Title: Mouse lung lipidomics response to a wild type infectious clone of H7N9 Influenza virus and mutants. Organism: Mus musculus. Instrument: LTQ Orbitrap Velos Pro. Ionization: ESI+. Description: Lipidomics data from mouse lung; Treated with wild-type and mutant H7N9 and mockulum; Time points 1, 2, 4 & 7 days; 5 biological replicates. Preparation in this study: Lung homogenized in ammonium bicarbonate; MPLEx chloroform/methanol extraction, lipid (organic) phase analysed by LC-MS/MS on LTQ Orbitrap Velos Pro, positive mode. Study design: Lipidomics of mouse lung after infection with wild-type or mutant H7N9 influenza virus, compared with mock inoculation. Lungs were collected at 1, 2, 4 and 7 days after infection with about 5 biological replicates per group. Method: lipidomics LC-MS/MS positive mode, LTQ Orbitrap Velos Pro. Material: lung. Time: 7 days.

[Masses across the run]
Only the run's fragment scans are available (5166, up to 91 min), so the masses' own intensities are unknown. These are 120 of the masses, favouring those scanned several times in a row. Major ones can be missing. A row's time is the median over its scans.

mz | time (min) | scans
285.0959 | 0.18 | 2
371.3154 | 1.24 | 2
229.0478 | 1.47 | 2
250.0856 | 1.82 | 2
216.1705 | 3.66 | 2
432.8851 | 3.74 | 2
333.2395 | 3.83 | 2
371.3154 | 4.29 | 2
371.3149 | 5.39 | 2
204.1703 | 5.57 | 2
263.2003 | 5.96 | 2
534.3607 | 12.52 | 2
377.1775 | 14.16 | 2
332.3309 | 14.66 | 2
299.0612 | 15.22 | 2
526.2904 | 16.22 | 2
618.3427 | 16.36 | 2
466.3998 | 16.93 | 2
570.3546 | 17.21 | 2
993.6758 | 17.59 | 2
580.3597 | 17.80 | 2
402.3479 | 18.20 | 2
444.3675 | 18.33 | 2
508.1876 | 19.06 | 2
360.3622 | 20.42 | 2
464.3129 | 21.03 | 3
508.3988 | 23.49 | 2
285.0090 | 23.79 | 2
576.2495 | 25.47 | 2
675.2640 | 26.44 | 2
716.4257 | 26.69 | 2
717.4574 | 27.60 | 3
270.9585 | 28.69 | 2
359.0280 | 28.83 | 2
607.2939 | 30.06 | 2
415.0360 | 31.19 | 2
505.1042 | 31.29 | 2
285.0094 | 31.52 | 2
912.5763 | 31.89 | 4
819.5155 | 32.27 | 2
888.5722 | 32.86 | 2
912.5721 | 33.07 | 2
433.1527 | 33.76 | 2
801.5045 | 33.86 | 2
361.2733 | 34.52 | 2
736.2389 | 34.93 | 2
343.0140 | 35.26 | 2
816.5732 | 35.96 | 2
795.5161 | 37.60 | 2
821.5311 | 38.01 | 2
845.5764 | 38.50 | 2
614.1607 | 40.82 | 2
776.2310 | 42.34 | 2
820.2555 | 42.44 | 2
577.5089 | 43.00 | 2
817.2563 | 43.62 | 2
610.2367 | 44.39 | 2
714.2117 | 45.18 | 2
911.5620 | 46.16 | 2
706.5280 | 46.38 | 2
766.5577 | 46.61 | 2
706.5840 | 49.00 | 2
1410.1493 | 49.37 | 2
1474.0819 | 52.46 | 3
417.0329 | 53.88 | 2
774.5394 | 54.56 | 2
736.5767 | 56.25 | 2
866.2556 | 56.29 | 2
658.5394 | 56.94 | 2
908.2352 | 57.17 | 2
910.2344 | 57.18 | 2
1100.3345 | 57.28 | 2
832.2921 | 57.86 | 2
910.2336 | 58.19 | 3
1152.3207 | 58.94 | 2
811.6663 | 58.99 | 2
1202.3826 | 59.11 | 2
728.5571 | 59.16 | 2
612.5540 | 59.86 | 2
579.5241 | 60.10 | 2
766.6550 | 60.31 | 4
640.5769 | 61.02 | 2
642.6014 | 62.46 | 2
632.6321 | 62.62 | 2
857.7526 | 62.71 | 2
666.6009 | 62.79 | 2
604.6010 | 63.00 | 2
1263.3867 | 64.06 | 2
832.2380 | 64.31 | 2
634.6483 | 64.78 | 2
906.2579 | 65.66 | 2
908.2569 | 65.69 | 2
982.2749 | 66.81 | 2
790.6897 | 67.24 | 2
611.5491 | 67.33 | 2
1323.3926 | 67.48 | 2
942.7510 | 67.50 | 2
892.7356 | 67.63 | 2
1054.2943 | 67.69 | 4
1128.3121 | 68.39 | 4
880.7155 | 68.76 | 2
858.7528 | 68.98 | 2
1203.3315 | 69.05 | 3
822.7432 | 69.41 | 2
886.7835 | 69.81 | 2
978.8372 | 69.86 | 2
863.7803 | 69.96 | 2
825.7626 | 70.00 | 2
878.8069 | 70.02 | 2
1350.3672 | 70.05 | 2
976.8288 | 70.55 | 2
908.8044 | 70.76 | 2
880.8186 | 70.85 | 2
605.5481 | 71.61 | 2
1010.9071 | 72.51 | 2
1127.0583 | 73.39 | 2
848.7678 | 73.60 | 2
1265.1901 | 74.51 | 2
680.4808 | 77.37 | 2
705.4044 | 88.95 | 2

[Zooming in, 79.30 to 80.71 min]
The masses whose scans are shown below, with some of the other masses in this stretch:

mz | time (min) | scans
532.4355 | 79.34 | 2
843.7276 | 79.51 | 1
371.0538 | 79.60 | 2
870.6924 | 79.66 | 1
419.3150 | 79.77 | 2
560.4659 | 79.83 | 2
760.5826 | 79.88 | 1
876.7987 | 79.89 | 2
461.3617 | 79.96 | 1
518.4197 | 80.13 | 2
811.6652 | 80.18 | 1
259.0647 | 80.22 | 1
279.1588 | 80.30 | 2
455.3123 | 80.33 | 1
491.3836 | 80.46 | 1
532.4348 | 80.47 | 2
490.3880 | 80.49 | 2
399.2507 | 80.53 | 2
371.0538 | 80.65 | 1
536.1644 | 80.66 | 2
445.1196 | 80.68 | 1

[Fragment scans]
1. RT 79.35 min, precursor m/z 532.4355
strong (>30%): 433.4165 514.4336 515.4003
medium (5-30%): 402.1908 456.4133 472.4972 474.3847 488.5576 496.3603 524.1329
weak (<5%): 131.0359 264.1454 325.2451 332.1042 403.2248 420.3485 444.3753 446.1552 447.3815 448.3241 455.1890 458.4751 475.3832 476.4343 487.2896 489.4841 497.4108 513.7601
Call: Tentative composition C33H58NO4+.

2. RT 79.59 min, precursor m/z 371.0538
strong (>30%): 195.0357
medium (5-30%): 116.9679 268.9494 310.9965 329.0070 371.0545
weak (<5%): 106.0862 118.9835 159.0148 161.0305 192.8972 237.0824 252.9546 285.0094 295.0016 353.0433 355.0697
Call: Likely metal adduct ion. This scan alone may not settle the call.

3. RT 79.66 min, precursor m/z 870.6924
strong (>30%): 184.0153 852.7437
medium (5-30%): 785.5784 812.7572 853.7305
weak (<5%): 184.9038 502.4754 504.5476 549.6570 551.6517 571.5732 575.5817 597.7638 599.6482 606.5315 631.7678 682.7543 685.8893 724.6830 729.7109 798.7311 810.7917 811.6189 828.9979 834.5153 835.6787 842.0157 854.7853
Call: Tentatively the lipid PC 42:2 (C50H97NO8P, [M]+).

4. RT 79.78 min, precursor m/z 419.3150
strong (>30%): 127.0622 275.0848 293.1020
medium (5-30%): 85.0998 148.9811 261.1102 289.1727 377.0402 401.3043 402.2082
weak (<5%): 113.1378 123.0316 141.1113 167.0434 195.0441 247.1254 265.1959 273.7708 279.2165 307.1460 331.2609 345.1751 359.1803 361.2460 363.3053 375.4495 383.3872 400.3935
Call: Losses from the precursor: H2O to 401.3043. Tentative composition C26H43O4+. Some main peaks are unassigned, so the spectrum may be mixed.

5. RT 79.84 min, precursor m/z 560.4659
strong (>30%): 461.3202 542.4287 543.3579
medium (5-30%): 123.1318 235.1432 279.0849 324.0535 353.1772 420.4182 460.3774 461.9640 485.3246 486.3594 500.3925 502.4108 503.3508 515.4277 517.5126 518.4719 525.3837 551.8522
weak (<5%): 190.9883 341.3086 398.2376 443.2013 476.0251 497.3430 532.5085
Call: Tentative composition C35H62NO4+. This scan alone may not settle the call.

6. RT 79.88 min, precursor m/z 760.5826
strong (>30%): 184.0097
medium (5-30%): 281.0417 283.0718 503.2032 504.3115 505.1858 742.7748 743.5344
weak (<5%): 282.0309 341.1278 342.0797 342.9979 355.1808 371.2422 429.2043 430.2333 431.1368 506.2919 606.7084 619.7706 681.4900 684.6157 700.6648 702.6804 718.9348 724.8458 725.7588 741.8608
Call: Ion formula C42H83NO8P+; adduct and structure open.

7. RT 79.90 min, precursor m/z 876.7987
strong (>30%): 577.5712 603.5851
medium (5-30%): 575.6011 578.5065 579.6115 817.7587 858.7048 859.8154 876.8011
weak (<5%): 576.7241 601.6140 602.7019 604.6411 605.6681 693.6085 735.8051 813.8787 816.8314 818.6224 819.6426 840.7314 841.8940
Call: Ion formula C55H106NO6+; adduct and structure open. This scan alone may not settle the call.

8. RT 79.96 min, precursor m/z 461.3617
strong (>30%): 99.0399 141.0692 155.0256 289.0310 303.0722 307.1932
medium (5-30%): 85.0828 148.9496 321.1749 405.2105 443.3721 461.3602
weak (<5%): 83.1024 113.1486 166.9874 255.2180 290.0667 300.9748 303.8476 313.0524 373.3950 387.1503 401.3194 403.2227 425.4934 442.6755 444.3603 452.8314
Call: Ion formula C29H49O4+; adduct and structure open. This scan alone may not settle the call. Some main peaks are unassigned, so the spectrum may be mixed.

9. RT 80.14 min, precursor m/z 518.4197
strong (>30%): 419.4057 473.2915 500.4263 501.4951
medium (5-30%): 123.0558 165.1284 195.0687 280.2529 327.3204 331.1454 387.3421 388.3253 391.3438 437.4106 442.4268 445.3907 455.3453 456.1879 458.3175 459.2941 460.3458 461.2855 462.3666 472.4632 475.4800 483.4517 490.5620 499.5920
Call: Tentative composition C32H56NO4+. Some main peaks are unassigned, so the spectrum may be mixed.

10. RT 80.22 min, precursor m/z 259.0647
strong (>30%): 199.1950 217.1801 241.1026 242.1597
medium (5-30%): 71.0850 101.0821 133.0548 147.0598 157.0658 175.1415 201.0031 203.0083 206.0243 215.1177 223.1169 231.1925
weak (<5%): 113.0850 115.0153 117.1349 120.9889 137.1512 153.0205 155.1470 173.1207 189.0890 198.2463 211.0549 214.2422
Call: Small ions: 101.0821 C3H9N4+, 71.0850 C5H11+.

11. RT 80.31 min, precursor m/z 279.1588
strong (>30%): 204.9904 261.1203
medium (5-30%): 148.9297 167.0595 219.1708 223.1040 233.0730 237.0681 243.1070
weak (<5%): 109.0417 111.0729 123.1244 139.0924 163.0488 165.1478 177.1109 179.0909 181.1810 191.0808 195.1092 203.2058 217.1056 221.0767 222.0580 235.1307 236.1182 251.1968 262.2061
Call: Ion formula C16H23O4+; adduct and structure open. This scan alone may not settle the call. Some main peaks are unassigned, so the spectrum may be mixed.

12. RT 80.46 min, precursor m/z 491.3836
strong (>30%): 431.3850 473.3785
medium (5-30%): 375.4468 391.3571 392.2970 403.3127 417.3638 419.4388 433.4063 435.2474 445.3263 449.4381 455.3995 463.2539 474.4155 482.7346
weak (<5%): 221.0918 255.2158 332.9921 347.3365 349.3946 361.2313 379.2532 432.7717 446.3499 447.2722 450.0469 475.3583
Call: Tentative composition C29H51N2O4+.

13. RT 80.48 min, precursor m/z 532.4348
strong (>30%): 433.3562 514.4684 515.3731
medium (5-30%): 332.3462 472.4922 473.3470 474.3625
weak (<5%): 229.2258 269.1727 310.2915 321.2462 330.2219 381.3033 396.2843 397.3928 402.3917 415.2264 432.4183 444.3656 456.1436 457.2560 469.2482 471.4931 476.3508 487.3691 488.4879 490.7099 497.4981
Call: Tentative composition C33H58NO4+. This scan alone may not settle the call.

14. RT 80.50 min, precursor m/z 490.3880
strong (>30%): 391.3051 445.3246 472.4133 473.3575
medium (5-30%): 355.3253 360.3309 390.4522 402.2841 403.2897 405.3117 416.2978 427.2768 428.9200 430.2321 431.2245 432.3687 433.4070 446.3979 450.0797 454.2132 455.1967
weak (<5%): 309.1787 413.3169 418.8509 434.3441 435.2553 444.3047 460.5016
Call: Tentative composition C30H52NO4+.

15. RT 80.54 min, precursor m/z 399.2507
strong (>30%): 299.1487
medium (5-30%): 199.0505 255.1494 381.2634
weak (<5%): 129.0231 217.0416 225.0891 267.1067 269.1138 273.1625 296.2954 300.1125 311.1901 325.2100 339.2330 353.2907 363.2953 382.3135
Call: Ion formula C18H40O7P+; adduct and structure open. This scan alone may not settle the call. Some main peaks are unassigned, so the spectrum may be mixed.

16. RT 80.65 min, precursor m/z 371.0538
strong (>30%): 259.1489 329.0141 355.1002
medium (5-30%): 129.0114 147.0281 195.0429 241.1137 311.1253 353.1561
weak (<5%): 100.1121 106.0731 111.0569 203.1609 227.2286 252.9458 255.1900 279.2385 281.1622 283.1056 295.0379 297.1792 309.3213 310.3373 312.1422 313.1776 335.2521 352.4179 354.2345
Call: Likely metal adduct ion. This scan alone may not settle the call.

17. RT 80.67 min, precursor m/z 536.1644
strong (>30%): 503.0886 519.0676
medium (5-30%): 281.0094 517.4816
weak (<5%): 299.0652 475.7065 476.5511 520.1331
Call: Likely siloxane background ion. This scan alone may not settle the call.

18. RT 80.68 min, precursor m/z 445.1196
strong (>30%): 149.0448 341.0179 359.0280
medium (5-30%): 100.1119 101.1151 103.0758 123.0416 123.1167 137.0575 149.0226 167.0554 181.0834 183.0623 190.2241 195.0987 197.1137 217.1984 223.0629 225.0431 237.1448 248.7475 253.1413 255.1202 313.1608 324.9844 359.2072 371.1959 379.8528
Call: Small ions: 123.1167 C9H15+, 103.0758 C5H11O2+, 100.1119 C6H14N+.

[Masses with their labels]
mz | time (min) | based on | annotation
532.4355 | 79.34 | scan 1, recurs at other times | tentatively C33H58NO4+ (perhaps background, or a peak's tail)
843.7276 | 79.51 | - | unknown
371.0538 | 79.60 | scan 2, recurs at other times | probably a metal adduct ion (perhaps background, or a peak's tail)
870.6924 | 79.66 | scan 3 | tentatively PC 42:2, C50H97NO8P [M]+
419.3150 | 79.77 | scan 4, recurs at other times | tentatively C26H43O4+ (the spectrum may be mixed) (perhaps background, or a peak's tail)
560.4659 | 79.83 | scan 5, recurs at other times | tentatively C35H62NO4+ (perhaps background, or a peak's tail)
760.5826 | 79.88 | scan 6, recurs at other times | probably C42H83NO8P+ (perhaps background, or a peak's tail)
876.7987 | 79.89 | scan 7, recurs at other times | probably C55H106NO6+ (perhaps background, or a peak's tail)
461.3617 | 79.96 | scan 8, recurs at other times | probably C29H49O4+ (the spectrum may be mixed) (perhaps background, or a peak's tail)
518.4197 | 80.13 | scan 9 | tentatively C32H56NO4+ (the spectrum may be mixed)
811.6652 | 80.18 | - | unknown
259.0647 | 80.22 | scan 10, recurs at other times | unknown (perhaps background, or a peak's tail)
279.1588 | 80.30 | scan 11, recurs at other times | probably C16H23O4+ (the spectrum may be mixed) (perhaps background, or a peak's tail)
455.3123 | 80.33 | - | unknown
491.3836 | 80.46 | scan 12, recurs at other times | tentatively C29H51N2O4+ (perhaps background, or a peak's tail)
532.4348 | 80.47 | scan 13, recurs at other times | tentatively C33H58NO4+ (perhaps background, or a peak's tail)
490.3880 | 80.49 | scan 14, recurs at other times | tentatively C30H52NO4+ (perhaps background, or a peak's tail)
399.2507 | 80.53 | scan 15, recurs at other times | probably C18H40O7P+ (the spectrum may be mixed) (perhaps background, or a peak's tail)
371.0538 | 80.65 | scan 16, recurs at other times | probably a metal adduct ion (perhaps background, or a peak's tail)
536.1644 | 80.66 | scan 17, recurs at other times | probably a siloxane background ion (perhaps background, or a peak's tail)
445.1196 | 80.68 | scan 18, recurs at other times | unknown (perhaps background, or a peak's tail)